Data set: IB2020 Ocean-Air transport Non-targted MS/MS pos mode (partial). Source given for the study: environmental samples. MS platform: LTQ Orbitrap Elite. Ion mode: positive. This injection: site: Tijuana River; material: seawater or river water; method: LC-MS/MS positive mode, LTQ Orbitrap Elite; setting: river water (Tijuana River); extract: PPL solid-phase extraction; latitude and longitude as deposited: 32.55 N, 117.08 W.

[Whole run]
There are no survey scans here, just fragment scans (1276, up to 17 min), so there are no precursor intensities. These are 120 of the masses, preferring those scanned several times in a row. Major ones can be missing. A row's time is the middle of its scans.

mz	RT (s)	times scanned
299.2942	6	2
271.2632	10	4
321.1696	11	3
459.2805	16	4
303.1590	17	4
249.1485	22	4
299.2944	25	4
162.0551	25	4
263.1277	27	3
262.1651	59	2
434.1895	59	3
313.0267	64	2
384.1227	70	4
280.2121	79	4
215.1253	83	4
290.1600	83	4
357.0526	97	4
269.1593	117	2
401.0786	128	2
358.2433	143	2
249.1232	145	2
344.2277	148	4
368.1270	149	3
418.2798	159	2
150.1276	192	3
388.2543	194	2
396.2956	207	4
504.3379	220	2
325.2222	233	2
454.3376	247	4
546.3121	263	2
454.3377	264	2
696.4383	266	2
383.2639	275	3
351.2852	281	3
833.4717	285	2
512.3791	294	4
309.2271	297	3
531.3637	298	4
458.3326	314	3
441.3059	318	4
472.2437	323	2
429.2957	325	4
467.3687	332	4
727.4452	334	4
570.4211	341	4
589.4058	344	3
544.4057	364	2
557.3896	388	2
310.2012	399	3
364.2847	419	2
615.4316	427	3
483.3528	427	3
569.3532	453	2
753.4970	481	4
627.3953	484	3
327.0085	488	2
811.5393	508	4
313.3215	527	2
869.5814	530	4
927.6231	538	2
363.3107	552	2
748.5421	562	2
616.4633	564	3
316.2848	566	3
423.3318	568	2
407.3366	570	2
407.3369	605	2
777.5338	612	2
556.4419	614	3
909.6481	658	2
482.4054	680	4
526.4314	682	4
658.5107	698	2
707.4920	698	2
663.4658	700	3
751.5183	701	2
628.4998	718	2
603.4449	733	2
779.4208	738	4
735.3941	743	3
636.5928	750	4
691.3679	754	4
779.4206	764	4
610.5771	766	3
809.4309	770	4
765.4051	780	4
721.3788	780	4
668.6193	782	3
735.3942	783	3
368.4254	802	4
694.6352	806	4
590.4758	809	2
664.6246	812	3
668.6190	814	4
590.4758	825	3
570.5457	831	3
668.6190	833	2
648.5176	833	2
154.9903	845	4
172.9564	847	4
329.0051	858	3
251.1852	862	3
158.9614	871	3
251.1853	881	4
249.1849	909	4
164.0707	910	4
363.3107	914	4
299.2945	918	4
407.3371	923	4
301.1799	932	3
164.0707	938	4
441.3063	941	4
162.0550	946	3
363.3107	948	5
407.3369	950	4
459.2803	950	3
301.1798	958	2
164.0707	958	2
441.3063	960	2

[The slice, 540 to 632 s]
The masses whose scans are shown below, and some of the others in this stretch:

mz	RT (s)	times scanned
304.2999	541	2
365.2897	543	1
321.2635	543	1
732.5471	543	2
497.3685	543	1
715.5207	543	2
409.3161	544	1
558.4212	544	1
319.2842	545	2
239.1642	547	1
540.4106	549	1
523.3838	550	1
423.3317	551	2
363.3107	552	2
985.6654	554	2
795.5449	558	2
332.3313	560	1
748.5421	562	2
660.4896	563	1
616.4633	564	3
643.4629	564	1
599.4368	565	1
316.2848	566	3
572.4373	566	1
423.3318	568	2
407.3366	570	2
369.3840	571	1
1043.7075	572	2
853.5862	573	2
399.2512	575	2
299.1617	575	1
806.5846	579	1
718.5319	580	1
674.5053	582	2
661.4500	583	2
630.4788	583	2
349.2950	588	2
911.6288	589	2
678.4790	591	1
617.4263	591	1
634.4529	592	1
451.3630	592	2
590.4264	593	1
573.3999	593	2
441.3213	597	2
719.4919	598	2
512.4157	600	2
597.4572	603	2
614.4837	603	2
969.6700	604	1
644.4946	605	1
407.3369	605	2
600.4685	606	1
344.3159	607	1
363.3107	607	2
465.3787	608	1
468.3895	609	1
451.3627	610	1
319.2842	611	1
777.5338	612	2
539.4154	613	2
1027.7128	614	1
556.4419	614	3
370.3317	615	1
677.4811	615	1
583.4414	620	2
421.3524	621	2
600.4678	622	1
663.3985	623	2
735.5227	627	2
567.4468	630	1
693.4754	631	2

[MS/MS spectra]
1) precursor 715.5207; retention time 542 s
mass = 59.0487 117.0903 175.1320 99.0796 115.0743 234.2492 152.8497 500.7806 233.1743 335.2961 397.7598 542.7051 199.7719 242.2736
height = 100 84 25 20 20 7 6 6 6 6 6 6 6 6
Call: Best structure, with high confidence: PPG (12), CC(O)COC(C)COC(C)COC(C)COC(C)COC(C)COC(C)COC(C)COC(C)COC(C)COC(C)COC(C)CO (C36H74O13, [M+H]+). Confidence 0.92. Class: Organooxygen compounds.
Structure candidates for C36H74O13 [M+H]+, most likely first: PPG (12), CC(O)COC(C)COC(C)COC(C)COC(C)COC(C)COC(C)COC(C)COC(C)COC(C)COC(C)COC(C)CO, p=92% | not listed, p=8%
Peak assignments: 59.0487: C3H7O+ | 99.0796: C6H11O+ | 115.0743: C6H11O2+ | 117.0903: C6H13O2+ | 175.1320: C9H19O3+ | 233.1743: C12H25O4+

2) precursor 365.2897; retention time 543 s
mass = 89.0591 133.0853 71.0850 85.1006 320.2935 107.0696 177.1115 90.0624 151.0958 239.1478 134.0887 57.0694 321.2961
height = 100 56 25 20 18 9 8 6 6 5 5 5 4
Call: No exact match. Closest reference: Laureth-5, CCCCCCCCCCCCOCCOCCOCCOCCOCCO ([M+H]+ 407.3367), shifted by -42.0470 (-C3H6). Formula C19H40O6, [M+H]+. Probably C3H6 fewer (shorter chain); the site is not known. The formula is firmer than the structure.
Peak assignments: 57.0694: C4H9+ | 71.0850: C5H11+ | 85.1006: C6H13+ | 89.0591: C4H9O2+ | 151.0958: C6H15O4+ | 177.1115: C8H17O4+ | 239.1478: C10H23O6+

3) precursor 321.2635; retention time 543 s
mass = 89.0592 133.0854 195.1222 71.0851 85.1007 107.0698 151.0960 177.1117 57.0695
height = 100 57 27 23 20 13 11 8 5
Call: Likely formula C17H36O5 ([M+H]+, ion C17H37O5+). Confidence 0.98. Class: Organooxygen compounds.
Structure candidates for C17H36O5 [M+H]+, most likely first: 2-[2-[2-(2-nonoxyethoxy)ethoxy]ethoxy]ethanol, CCCCCCCCCOCCOCCOCCOCCO, p=49% | 2-[2-[2-[2-(7-methyloctoxy)ethoxy]ethoxy]ethoxy]ethanol, CC(C)CCCCCCOCCOCCOCCOCCO, p=4% | 2-[2-[2-[2-(2-methyloctoxy)ethoxy]ethoxy]ethoxy]ethanol, CCCCCCC(C)COCCOCCOCCOCCO, p=4% | 2-[2-[2-[2-(3-methyloctoxy)ethoxy]ethoxy]ethoxy]ethanol, CCCCCC(C)CCOCCOCCOCCOCCO, p=4% | 2-[2-[2-[2-(6-methyloctoxy)ethoxy]ethoxy]ethoxy]ethanol, CCC(C)CCCCCOCCOCCOCCOCCO, p=3% | not listed, p=36%
Peak assignments: 57.0695: C4H9+ | 71.0851: C5H11+ | 85.1007: C6H13+ | 107.0698: C4H11O3+ | 151.0960: C6H15O4+ | 195.1222: C8H19O5+

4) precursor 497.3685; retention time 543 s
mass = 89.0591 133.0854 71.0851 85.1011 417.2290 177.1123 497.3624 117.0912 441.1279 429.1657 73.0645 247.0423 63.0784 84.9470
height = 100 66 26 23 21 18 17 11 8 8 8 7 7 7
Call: Ion formula probably C25H53O9+. This ion alone may not settle the call. Confidence 0.90.
Peak assignments: 71.0851: C5H11+ | 73.0645: C4H9O+ | 85.1011: C6H13+ | 89.0591: C4H9O2+ | 117.0912: C6H13O2+ | 177.1123: C8H17O4+ | 497.3624: C25H53O9+ precursor

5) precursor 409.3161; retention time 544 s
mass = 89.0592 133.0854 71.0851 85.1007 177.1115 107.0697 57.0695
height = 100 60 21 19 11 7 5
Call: Likely formula C21H44O7 ([M+H]+, ion C21H45O7+). Confidence 0.97. Class: Organooxygen compounds.
Structure candidates for C21H44O7 [M+H]+, most likely first: CCCCCCCCCOCCOCCOCCOCCOCCOCCO, p=49% | not listed, p=51%
Peak assignments: 57.0695: C4H9+ | 71.0851: C5H11+ | 85.1007: C6H13+ | 89.0592: C4H9O2+ | 107.0697: C4H11O3+ | 177.1115: C8H17O4+

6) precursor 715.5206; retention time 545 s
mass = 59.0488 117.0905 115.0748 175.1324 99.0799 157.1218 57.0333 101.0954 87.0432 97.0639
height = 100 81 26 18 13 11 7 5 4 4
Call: Best structure, with high confidence: PPG (12), CC(O)COC(C)COC(C)COC(C)COC(C)COC(C)COC(C)COC(C)COC(C)COC(C)COC(C)COC(C)CO (C36H74O13, [M+H]+). Confidence 0.94. Class: Organooxygen compounds.
Structure candidates for C36H74O13 [M+H]+, most likely first: PPG (12), CC(O)COC(C)COC(C)COC(C)COC(C)COC(C)COC(C)COC(C)COC(C)COC(C)COC(C)COC(C)CO, p=94% | not listed, p=6%
Peak assignments: 57.0333: C3H5O+ | 59.0488: C3H7O+ | 87.0432: C4H7O2+ | 97.0639: C6H9O+ | 99.0799: C6H11O+ | 101.0954: C6H13O+ | 115.0748: C6H11O2+ | 117.0905: C6H13O2+ | 157.1218: C9H17O2+ | 175.1324: C9H19O3+

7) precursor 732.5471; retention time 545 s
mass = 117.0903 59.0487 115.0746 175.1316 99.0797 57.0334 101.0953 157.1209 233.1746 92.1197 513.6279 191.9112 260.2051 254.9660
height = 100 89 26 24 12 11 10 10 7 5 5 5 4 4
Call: Appears at about the same time as scan 1, and together they fit one molecule, C36H74O13, as [M+H]+ there and [M+NH4]+ here. Best structure, with high confidence: PPG (12), CC(O)COC(C)COC(C)COC(C)COC(C)COC(C)COC(C)COC(C)COC(C)COC(C)COC(C)COC(C)CO (C36H74O13, [M+NH4]+). Confidence 0.92. Class: Organooxygen compounds.
Structure candidates for C36H74O13 [M+NH4]+, most likely first: PPG (12), CC(O)COC(C)COC(C)COC(C)COC(C)COC(C)COC(C)COC(C)COC(C)COC(C)COC(C)COC(C)CO, p=92% | not listed, p=8%
Peak assignments: 57.0334: C3H5O+ | 59.0487: C3H7O+ | 99.0797: C6H11O+ | 101.0953: C6H13O+ | 115.0746: C6H11O2+ | 117.0903: C6H13O2+ | 157.1209: C9H17O2+ | 175.1316: C9H19O3+ | 233.1746: C12H25O4+

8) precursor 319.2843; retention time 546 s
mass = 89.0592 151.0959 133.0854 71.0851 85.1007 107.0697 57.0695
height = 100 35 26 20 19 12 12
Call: [M+H]+, C18H38O4, CCCCCCCCCCCCOCCOCCOCCO, Triethylene Glycol Monododecyl Ether [level 2] Chain, branch and double-bond positions are not determined.
Peak assignments: 57.0695: C4H9+ | 71.0851: C5H11+ | 85.1007: C6H13+ | 107.0697: C4H11O3+ | 151.0959: C6H15O4+

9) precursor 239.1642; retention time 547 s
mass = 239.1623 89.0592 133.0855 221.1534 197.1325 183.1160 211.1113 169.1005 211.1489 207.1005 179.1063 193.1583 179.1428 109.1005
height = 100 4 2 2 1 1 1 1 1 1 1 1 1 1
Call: Likely formula C14H22O3 ([M+H]+, ion C14H23O3+). Confidence 0.78.
Peak assignments: 109.1005: C8H13+ | 169.1005: C13H13+ | 179.1063: C11H15O2+ loss of C3H8O | 179.1428: C12H19O+ loss of C2H4O2 | 193.1583: C13H21O+ loss of CH2O2 | 221.1534: C14H21O2+ loss of H2O | 239.1623: C14H23O3+ precursor

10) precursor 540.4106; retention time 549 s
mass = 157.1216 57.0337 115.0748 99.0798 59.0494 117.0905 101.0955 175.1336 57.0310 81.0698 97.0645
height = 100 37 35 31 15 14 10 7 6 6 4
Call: Likely formula C27H54O9 ([M+NH4]+, ion C27H58NO9+). Confidence 0.95. Class: Organooxygen compounds.
Structure candidates for C27H54O9 [M+NH4]+, most likely first: C=CCOCC(C)OCC(C)OCC(C)OCC(C)OCC(C)OCC(C)OCC(C)OCC(C)O (in silico), p=9% | C=CCOC(C)COC(C)COC(C)COC(C)COC(C)COC(C)COC(C)COC(C)CO (in silico), p=8% | not listed, p=83%
Peak assignments: 57.0337: C3H5O+ | 59.0494: C3H7O+ | 81.0698: C6H9+ | 97.0645: C6H9O+ | 99.0798: C6H11O+ | 101.0955: C6H13O+ | 115.0748: C6H11O2+ | 117.0905: C6H13O2+ | 157.1216: C9H17O2+

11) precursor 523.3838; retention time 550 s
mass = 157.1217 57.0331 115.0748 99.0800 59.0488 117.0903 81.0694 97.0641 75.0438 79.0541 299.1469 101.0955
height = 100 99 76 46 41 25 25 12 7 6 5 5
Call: Elutes with scan 10, and together they fit one molecule, C27H54O9, as [M+NH4]+ there and [M+H]+ here. That would make the ion C27H55O9+.
Structure candidates, most likely first: PPG (9), CC(O)COC(C)COC(C)COC(C)COC(C)COC(C)COC(C)COC(C)COC(C)CO as [M+H-H2O]+, p=16% | C=CCOCC(C)OCC(C)OCC(C)OCC(C)OCC(C)OCC(C)OCC(C)OCC(C)O as [M+H]+ (in silico), p=14% | C=CCOC(C)COC(C)COC(C)COC(C)COC(C)COC(C)COC(C)COC(C)CO as [M+H]+ (in silico), p=3% | not listed, p=67%
Peak assignments: 57.0331: C3H5O+ | 59.0488: C3H7O+ | 75.0438: C3H7O2+ | 79.0541: C6H7+ | 81.0694: C6H9+ | 97.0641: C6H9O+ | 99.0800: C6H11O+ | 101.0955: C6H13O+ | 115.0748: C6H11O2+ | 117.0903: C6H13O2+ | 157.1217: C9H17O2+

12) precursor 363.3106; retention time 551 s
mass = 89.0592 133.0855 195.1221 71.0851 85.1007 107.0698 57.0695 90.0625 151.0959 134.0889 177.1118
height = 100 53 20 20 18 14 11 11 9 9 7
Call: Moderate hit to 3,6,9,12-Tetraoxatetracosan-1-ol, CCCCCCCCCCCCOCCOCCOCCOCCO; C20H42O5 as [M+H]+. The formula is firmer than the structure. Chain, branch and double-bond positions are not determined.
Peak assignments: 57.0695: C4H9+ | 71.0851: C5H11+ | 85.1007: C6H13+ | 107.0698: C4H11O3+ | 151.0959: C6H15O4+ | 195.1221: C8H19O5+

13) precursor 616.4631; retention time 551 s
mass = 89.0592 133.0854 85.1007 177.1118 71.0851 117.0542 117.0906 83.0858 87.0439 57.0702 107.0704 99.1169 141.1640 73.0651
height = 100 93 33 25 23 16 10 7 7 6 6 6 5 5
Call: Likely formula C30H62O11 ([M+NH4]+, ion C30H66NO11+). Confidence 0.98. Class: Organooxygen compounds.
Structure candidates for C30H62O11 [M+NH4]+, most likely first: CCCCCCCCCCOCCOCCOCCOCCOCCOCCOCCOCCOCCOCCO, p=46% | not listed, p=54%
Peak assignments: 57.0702: C4H9+ | 71.0851: C5H11+ | 73.0651: C4H9O+ | 83.0858: C6H11+ | 85.1007: C6H13+ | 87.0439: C4H7O2+ | 89.0592: C4H9O2+ | 99.1169: C7H15+ | 107.0704: C4H11O3+ | 117.0542: C5H9O3+ | 117.0906: C6H13O2+ | 141.1640: C10H21+ | 177.1118: C8H17O4+

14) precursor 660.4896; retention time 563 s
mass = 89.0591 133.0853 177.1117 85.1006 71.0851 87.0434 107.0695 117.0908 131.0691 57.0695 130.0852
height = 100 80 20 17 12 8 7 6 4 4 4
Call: [M+NH4]+ of C32H66O12; a weak lead is CCCCCCCCCCOCCOCCOCCOCCOCCOCCOCCOCCOCCOCCOCCO or something close to it. Confidence 0.60. Class: Organooxygen compounds.
Peak assignments: 57.0695: C4H9+ | 71.0851: C5H11+ | 85.1006: C6H13+ | 87.0434: C4H7O2+ | 89.0591: C4H9O2+ | 107.0695: C4H11O3+ | 117.0908: C6H13O2+ | 131.0691: C6H11O3+ | 177.1117: C8H17O4+

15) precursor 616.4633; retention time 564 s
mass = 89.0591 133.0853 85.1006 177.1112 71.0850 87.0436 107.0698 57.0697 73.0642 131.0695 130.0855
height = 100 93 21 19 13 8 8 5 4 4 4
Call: Likely formula C30H62O11 ([M+NH4]+, ion C30H66NO11+). Confidence 0.97. Class: Organooxygen compounds.
Structure candidates for C30H62O11 [M+NH4]+, most likely first: CCCCCCCCCCOCCOCCOCCOCCOCCOCCOCCOCCOCCOCCO, p=46% | not listed, p=54%
Peak assignments: 57.0697: C4H9+ | 71.0850: C5H11+ | 73.0642: C4H9O+ | 85.1006: C6H13+ | 87.0436: C4H7O2+ | 89.0591: C4H9O2+ | 107.0698: C4H11O3+ | 131.0695: C6H11O3+ | 177.1112: C8H17O4+

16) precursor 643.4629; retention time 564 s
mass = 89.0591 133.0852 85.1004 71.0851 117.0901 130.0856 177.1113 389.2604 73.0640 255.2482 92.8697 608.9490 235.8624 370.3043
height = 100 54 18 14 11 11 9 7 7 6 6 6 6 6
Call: Appears at about the same time as scan 14, and together they fit one molecule, C32H66O12, as [M+NH4]+ there and [M+H]+ here. The ion is then C32H67O12+.
Structure candidates for C32H66O12 [M+H]+, most likely first: CCCCCCCCCCOCCOCCOCCOCCOCCOCCOCCOCCOCCOCCOCCO, p=49% | not listed, p=51%
Peak assignments: 71.0851: C5H11+ | 73.0640: C4H9O+ | 85.1004: C6H13+ | 89.0591: C4H9O2+ | 117.0901: C6H13O2+ | 177.1113: C8H17O4+

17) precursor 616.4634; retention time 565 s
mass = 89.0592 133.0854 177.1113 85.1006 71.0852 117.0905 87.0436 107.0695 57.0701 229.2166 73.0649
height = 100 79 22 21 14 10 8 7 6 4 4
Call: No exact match. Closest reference: Polidocanol, CCCCCCCCCCCCOCCOCCOCCOCCOCCOCCOCCOCCOCCO ([M+NH4]+ 600.4681), shifted by +15.9949 (+O). Formula C30H62O11, [M+NH4]+. Most simply an extra oxygen (hydroxylated or oxidized form), position undetermined. The formula is firmer than the structure.
Peak assignments: 57.0701: C4H9+ | 71.0852: C5H11+ | 73.0649: C4H9O+ | 85.1006: C6H13+ | 87.0436: C4H7O2+ | 89.0592: C4H9O2+ | 107.0695: C4H11O3+ | 117.0905: C6H13O2+ | 177.1113: C8H17O4+

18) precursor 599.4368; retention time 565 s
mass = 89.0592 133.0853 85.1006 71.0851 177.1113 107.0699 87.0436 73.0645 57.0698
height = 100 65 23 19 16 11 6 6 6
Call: This mass peaks at the same time as that of scan 13, and together they fit one molecule, C30H62O11, as [M+NH4]+ there and [M+H]+ here. [M+H]+ of C30H62O11; a weak lead is CCCCCCCCCCOCCOCCOCCOCCOCCOCCOCCOCCOCCOCCO or something close to it. Confidence 0.60. Class: Organooxygen compounds.
Peak assignments: 57.0698: C4H9+ | 71.0851: C5H11+ | 73.0645: C4H9O+ | 85.1006: C6H13+ | 87.0436: C4H7O2+ | 89.0592: C4H9O2+ | 107.0699: C4H11O3+ | 177.1113: C8H17O4+

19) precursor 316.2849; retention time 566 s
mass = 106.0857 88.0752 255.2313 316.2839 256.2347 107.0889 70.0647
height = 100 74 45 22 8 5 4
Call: Level 3: related to the [M+H]+ ion of Lauryl diethanolamide, CCCCCCCCCCCC(=O)N(CCO)CCO, with +C2H4 (+28.0313 Da). So [M+H]+ of C18H37NO3. Most simply C2H4 more (chain two carbons longer, or two methyls), position undetermined. The formula is firmer than the structure.
Peak assignments: 70.0647: C4H8N+ | 88.0752: C4H10NO+ | 106.0857: C4H12NO2+ | 255.2313: C16H31O2+ loss of C2H7NO | 316.2839: C18H38NO3+ precursor

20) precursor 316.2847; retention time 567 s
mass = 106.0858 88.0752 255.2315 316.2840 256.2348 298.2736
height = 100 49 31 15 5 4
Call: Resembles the [M+H]+ spectrum of Lauryl diethanolamide (CCCCCCCCCCCC(=O)N(CCO)CCO, m/z 288.2533); the precursor differs by +C2H4. Likely C18H37NO3, observed as [M+H]+. Likely change: C2H4 more (chain two carbons longer, or two methyls). The link is tentative.
Peak assignments: 88.0752: C4H10NO+ | 106.0858: C4H12NO2+ | 255.2315: C16H31O2+ loss of C2H7NO | 298.2736: C18H36NO2+ loss of H2O | 316.2840: C18H38NO3+ precursor

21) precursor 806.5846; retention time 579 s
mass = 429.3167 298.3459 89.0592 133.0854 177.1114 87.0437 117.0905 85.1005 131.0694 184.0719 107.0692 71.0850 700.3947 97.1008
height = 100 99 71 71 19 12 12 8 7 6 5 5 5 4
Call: Ion formula probably C39H84NO15+. Confidence 0.88. Class: Organooxygen compounds. This scan alone may not settle the call.
Peak assignments: 71.0850: C5H11+ | 85.1005: C6H13+ | 87.0437: C4H7O2+ | 89.0592: C4H9O2+ | 97.1008: C7H13+ | 107.0692: C4H11O3+ | 117.0905: C6H13O2+ | 131.0694: C6H11O3+ | 177.1114: C8H17O4+ | 298.3459: C20H44N+

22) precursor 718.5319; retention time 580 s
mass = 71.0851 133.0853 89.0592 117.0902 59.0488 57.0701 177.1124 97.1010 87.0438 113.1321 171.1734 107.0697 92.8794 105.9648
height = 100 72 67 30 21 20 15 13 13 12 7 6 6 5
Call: Ion formula probably C35H76NO13+. Confidence 0.56.
Structure candidates for C35H72O13 [M+NH4]+, most likely first: CCCCCCCCOCC(C)OCC(C)OCC(C)OCCOCCOCCOCCOCCOCCOCCOCCOCCO (in silico), p=21% | not listed, p=79%
Peak assignments: 57.0701: C4H9+ | 59.0488: C3H7O+ | 71.0851: C5H11+ | 87.0438: C4H7O2+ | 89.0592: C4H9O2+ | 97.1010: C7H13+ | 107.0697: C4H11O3+ | 113.1321: C8H17+ | 117.0902: C6H13O2+ | 171.1734: C11H23O+

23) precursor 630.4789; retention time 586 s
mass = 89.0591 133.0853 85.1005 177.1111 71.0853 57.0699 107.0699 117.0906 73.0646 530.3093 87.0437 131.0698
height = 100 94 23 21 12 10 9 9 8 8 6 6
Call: [M+NH4]+ of C31H64O11; a weak lead is CCCCCCCCCCCOCCOCCOCCOCCOCCOCCOCCOCCOCCOCCO or something close to it. Confidence 0.58. Class: Organooxygen compounds.
Peak assignments: 57.0699: C4H9+ | 71.0853: C5H11+ | 73.0646: C4H9O+ | 85.1005: C6H13+ | 87.0437: C4H7O2+ | 89.0591: C4H9O2+ | 107.0699: C4H11O3+ | 117.0906: C6H13O2+ | 131.0698: C6H11O3+ | 177.1111: C8H17O4+

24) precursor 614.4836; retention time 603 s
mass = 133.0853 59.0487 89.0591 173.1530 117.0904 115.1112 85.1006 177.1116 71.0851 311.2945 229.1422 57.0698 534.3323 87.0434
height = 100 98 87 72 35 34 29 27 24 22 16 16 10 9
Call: Likely formula C31H64O10 ([M+NH4]+, ion C31H68NO10+). Confidence 0.97. Class: Organooxygen compounds.
Structure candidates for C31H64O10 [M+NH4]+, most likely first: CCCCCCCCCCOCC(C)OCC(C)OCC(C)OCCOCCOCCOCCOCCOCCO, p=6% | CCCCCCCCCCCCCOCCOCCOCCOCCOCCOCCOCCOCCOCCO, p=5% | not listed, p=89%
Peak assignments: 57.0698: C4H9+ | 59.0487: C3H7O+ | 71.0851: C5H11+ | 85.1006: C6H13+ | 87.0434: C4H7O2+ | 89.0591: C4H9O2+ | 115.1112: C7H15O+ | 117.0904: C6H13O2+ | 173.1530: C10H21O2+ | 177.1116: C8H17O4+ | 229.1422: C12H21O4+

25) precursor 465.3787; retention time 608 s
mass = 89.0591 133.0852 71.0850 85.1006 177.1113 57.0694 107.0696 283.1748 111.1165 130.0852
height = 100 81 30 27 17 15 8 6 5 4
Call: Likely formula C25H52O7 ([M+H]+, ion C25H53O7+). Confidence 0.97. Class: Organooxygen compounds.
Peak assignments: 57.0694: C4H9+ | 71.0850: C5H11+ | 85.1006: C6H13+ | 107.0696: C4H11O3+ | 111.1165: C8H15+ | 283.1748: C12H27O7+

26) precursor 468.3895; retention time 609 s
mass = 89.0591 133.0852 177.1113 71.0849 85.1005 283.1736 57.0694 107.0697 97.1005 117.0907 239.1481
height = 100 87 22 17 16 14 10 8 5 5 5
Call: [M+NH4]+ of C24H50O7; a weak lead is Hexaethylene glycol monododecyl ether, CCCCCCCCCCCCOCCOCCOCCOCCOCCOCCO or something close to it. Confidence 0.56. Class: Organooxygen compounds.
Peak assignments: 57.0694: C4H9+ | 71.0849: C5H11+ | 85.1005: C6H13+ | 97.1005: C7H13+ | 107.0697: C4H11O3+ | 117.0907: C6H13O2+ | 239.1481: C10H23O6+ | 283.1736: C12H27O7+

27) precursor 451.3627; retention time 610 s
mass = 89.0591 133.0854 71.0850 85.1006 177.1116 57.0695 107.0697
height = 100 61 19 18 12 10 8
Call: Appears at about the same time as scan 26, and together they fit one molecule, C24H50O7, as [M+NH4]+ there and [M+H]+ here. The ion is then C24H51O7+.
Peak assignments: 57.0695: C4H9+ | 71.0850: C5H11+ | 85.1006: C6H13+ | 107.0697: C4H11O3+

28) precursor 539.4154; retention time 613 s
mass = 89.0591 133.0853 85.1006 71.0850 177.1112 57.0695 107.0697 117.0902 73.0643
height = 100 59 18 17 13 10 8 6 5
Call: [M+H]+ of C28H58O9; probably Octaethylene glycol monododecyl ether, CCCCCCCCCCCCOCCOCCOCCOCCOCCOCCOCCOCCO or a near isomer. Confidence 0.71. Class: Organooxygen compounds.
Peak assignments: 57.0695: C4H9+ | 71.0850: C5H11+ | 73.0643: C4H9O+ | 85.1006: C6H13+ | 89.0591: C4H9O2+ | 107.0697: C4H11O3+ | 117.0902: C6H13O2+ | 177.1112: C8H17O4+

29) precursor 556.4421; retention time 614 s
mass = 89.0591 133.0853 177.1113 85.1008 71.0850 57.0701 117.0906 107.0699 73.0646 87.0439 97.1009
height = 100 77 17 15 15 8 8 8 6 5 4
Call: Appears at about the same time as scan 28, and together they fit one molecule, C28H58O9, as [M+H]+ there and [M+NH4]+ here. The ion is then C28H62NO9+.
Structure candidates for C28H58O9 [M+NH4]+, most likely first: Octaethylene glycol monododecyl ether, CCCCCCCCCCCCOCCOCCOCCOCCOCCOCCOCCOCCO, p=52% | not listed, p=48%
Peak assignments: 57.0701: C4H9+ | 71.0850: C5H11+ | 73.0646: C4H9O+ | 85.1008: C6H13+ | 87.0439: C4H7O2+ | 89.0591: C4H9O2+ | 97.1009: C7H13+ | 107.0699: C4H11O3+ | 117.0906: C6H13O2+ | 177.1113: C8H17O4+

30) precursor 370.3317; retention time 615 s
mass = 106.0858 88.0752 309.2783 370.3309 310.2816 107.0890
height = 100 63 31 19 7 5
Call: [M+H]+ of C22H43NO3. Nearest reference: FA 18:1 amide of diethanolamine; the fit is partial. Compound class: N-acyl amide.
Peak assignments: 88.0752: C4H10NO+ | 106.0858: C4H12NO2+ | 309.2783: C20H37O2+ loss of C2H7NO | 370.3309: C22H44NO3+ precursor

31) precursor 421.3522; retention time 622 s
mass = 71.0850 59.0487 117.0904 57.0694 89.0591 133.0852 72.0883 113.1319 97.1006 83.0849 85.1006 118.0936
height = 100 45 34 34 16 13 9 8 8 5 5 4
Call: Likely formula C23H48O6 ([M+H]+, ion C23H49O6+). Confidence 0.98. Class: Organooxygen compounds.
Structure candidates for C23H48O6 [M+H]+, most likely first: CCCCCCCCOCC(C)OCC(C)OCC(C)OCC(C)OCC(C)O (in silico), p=8% | CCCCCCCCOC(C)COC(C)COC(C)COC(C)COC(C)CO, p=6% | CCCCC(CC)COCC(C)OCC(C)OCC(C)OCC(C)OCC(C)O (in silico), p=6% | CCCCC(CC)COC(C)COC(C)COC(C)COC(C)COC(C)CO, p=3% | not listed, p=77%
Peak assignments: 57.0694: C4H9+ | 59.0487: C3H7O+ | 71.0850: C5H11+ | 83.0849: C6H11+ | 85.1006: C6H13+ | 97.1006: C7H13+ | 113.1319: C8H17+ | 117.0904: C6H13O2+

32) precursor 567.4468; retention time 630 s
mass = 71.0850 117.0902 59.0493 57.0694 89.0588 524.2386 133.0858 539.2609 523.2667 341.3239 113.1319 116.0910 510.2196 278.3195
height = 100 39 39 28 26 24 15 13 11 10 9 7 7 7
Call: Likely formula C30H62O9 ([M+H]+, ion C30H63O9+). Confidence 0.77. Class: Organooxygen compounds.
Structure candidates for C30H62O9 [M+H]+, most likely first: CCCCCCCCCCCCOCC(C)OCC(C)OCCOCCOCCOCCOCCOCCO, p=9% | CCCCCCCCCCCCCCOCCOCCOCCOCCOCCOCCOCCOCCO, p=5% | CCCCCCCCOCC(C)OCC(C)OCC(C)OCC(C)OCC(C)OCC(C)OCCOCCO (in silico), p=3% | not listed, p=83%
Peak assignments: 57.0694: C4H9+ | 59.0493: C3H7O+ | 71.0850: C5H11+ | 89.0588: C4H9O2+ | 113.1319: C8H17+ | 117.0902: C6H13O2+

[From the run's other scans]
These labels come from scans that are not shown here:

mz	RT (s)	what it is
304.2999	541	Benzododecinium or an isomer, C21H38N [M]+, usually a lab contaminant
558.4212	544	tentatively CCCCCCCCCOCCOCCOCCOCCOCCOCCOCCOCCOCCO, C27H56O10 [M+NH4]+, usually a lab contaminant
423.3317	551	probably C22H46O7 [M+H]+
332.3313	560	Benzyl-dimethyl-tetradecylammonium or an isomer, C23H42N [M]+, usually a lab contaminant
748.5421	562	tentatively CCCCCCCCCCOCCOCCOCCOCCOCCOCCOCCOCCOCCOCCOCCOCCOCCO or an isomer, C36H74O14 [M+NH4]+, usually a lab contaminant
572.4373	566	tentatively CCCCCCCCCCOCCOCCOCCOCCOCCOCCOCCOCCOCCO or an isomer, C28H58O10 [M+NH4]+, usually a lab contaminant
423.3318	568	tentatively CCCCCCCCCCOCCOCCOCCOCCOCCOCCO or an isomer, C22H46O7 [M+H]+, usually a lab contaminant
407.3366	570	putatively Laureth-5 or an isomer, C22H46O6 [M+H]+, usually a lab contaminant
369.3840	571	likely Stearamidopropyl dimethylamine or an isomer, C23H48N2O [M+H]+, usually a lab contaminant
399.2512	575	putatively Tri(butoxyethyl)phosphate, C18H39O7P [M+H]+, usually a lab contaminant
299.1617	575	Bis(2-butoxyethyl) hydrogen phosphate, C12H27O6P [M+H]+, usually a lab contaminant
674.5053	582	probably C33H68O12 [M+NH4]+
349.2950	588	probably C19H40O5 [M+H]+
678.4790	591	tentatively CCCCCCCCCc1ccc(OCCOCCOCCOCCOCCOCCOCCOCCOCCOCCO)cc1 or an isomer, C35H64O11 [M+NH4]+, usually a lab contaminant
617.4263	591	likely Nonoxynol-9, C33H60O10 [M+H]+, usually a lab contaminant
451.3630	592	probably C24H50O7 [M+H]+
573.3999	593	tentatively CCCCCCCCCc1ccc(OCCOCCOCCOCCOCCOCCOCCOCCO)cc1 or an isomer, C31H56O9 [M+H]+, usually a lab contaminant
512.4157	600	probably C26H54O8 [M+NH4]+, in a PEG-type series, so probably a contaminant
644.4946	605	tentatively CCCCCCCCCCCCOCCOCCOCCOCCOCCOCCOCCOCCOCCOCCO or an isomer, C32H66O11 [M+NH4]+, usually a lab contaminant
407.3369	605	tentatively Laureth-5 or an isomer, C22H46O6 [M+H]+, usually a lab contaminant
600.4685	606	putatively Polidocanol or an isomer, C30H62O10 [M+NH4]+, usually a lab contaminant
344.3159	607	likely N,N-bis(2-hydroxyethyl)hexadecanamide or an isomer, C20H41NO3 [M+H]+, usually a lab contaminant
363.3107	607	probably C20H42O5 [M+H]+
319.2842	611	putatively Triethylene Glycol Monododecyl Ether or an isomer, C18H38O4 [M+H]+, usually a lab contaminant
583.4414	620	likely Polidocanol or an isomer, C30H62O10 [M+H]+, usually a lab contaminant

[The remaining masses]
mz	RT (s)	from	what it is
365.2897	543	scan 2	probably C19H40O6 [M+H]+
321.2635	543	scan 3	probably C17H36O5 [M+H]+
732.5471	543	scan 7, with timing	probably [M+NH4]+ of the molecule that gives 715.5207 (PPG (12)), usually a lab contaminant
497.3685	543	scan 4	tentatively C25H53O9+
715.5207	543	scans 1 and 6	PPG (12), C36H74O13 [M+H]+, usually a lab contaminant
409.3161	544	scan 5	probably C21H44O7 [M+H]+
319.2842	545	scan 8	putatively Triethylene Glycol Monododecyl Ether or an isomer, C18H38O4 [M+H]+, usually a lab contaminant
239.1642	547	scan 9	probably C14H22O3 [M+H]+
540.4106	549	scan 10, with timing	probably [M+NH4]+ of the molecule that gives 523.3838 (C27H54O9)
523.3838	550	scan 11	probably C27H54O9 [M+H]+
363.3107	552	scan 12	tentatively 3,6,9,12-Tetraoxatetracosan-1-ol or an isomer, C20H42O5 [M+H]+, usually a lab contaminant
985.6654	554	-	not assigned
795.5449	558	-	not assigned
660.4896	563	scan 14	tentatively CCCCCCCCCCOCCOCCOCCOCCOCCOCCOCCOCCOCCOCCOCCO or an isomer, C32H66O12 [M+NH4]+, usually a lab contaminant
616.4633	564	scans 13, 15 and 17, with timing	probably [M+NH4]+ of the molecule that gives 599.4368 (tentatively CCCCCCCCCCOCCOCCOCCOCCOCCOCCOCCOCCOCCOCCO or an isomer), usually a lab contaminant
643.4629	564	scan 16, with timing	probably [M+H]+ of the molecule that gives 660.4896 (tentatively CCCCCCCCCCOCCOCCOCCOCCOCCOCCOCCOCCOCCOCCOCCO or an isomer), usually a lab contaminant
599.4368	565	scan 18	tentatively CCCCCCCCCCOCCOCCOCCOCCOCCOCCOCCOCCOCCOCCO or an isomer, C30H62O11 [M+H]+, usually a lab contaminant
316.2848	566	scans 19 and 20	probably C18H37NO3 [M+H]+
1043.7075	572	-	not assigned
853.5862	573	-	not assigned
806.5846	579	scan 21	tentatively C39H84NO15+
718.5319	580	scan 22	tentatively C35H76NO13+
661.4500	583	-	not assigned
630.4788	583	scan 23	tentatively CCCCCCCCCCCOCCOCCOCCOCCOCCOCCOCCOCCOCCOCCO or an isomer, C31H64O11 [M+NH4]+, usually a lab contaminant
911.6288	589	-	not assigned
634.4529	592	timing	probably [M+NH4]+ of the molecule that gives 617.4263 (likely Nonoxynol-9), usually a lab contaminant
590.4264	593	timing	probably [M+NH4]+ of the molecule that gives 573.3999 (tentatively CCCCCCCCCc1ccc(OCCOCCOCCOCCOCCOCCOCCOCCO)cc1 or an isomer), usually a lab contaminant
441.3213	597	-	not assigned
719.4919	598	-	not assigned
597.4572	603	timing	probably [M+H]+ of the molecule that gives 614.4837 (C31H64O10)
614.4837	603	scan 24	probably C31H64O10 [M+NH4]+
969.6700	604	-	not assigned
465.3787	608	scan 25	probably C25H52O7 [M+H]+
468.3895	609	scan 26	tentatively Hexaethylene glycol monododecyl ether or an isomer, C24H50O7 [M+NH4]+, usually a lab contaminant
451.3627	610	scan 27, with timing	probably [M+H]+ of the molecule that gives 468.3895 (tentatively Hexaethylene glycol monododecyl ether or an isomer), usually a lab contaminant
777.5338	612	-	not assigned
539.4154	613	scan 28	likely Octaethylene glycol monododecyl ether or an isomer, C28H58O9 [M+H]+, usually a lab contaminant
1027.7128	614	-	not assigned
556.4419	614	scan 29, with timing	probably [M+NH4]+ of the molecule that gives 539.4154 (likely Octaethylene glycol monododecyl ether or an isomer), usually a lab contaminant
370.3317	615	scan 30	tentatively FA 18:1 amide of diethanolamine or an isomer, C22H43NO3 [M+H]+, usually a lab contaminant
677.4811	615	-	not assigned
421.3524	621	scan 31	probably C23H48O6 [M+H]+
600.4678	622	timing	probably [M+NH4]+ of the molecule that gives 583.4414 (likely Polidocanol or an isomer), usually a lab contaminant
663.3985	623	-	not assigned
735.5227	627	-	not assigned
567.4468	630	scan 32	probably C30H62O9 [M+H]+
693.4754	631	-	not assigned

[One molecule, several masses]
- At 543 s, 2 masses probably come from one molecule, PPG (12) (C36H74O13), usually a lab contaminant: 715.5207 [M+H]+ and 732.5471 [M+NH4]+.
- At 550 s, 2 masses probably come from one molecule, C27H54O9: 523.3838 [M+H]+ and 540.4106 [M+NH4]+.
- At 563 s, 2 masses probably come from one molecule, tentatively CCCCCCCCCCOCCOCCOCCOCCOCCOCCOCCOCCOCCOCCOCCO or an isomer (C32H66O12), usually a lab contaminant: 660.4896 [M+NH4]+ and 643.4629 [M+H]+.
- At 565 s, 2 masses probably come from one molecule, tentatively CCCCCCCCCCOCCOCCOCCOCCOCCOCCOCCOCCOCCOCCO or an isomer (C30H62O11), usually a lab contaminant: 599.4368 [M+H]+ and 616.4633 [M+NH4]+.
- At 591 s, 2 masses probably come from one molecule, likely Nonoxynol-9 (C33H60O10), usually a lab contaminant: 617.4263 [M+H]+ and 634.4529 [M+NH4]+.
- At 593 s, 2 masses probably come from one molecule, tentatively CCCCCCCCCc1ccc(OCCOCCOCCOCCOCCOCCOCCOCCO)cc1 or an isomer (C31H56O9), usually a lab contaminant: 573.3999 [M+H]+ and 590.4264 [M+NH4]+.
- At 603 s, 2 masses probably come from one molecule, C31H64O10: 614.4837 [M+NH4]+ and 597.4572 [M+H]+.
- At 609 s, 2 masses probably come from one molecule, tentatively Hexaethylene glycol monododecyl ether or an isomer (C24H50O7), usually a lab contaminant: 468.3895 [M+NH4]+ and 451.3627 [M+H]+.
- At 613 s, 2 masses probably come from one molecule, likely Octaethylene glycol monododecyl ether or an isomer (C28H58O9), usually a lab contaminant: 539.4154 [M+H]+ and 556.4419 [M+NH4]+.
- At 620 s, 2 masses probably come from one molecule, likely Polidocanol or an isomer (C30H62O10), usually a lab contaminant: 583.4414 [M+H]+ and 600.4678 [M+NH4]+.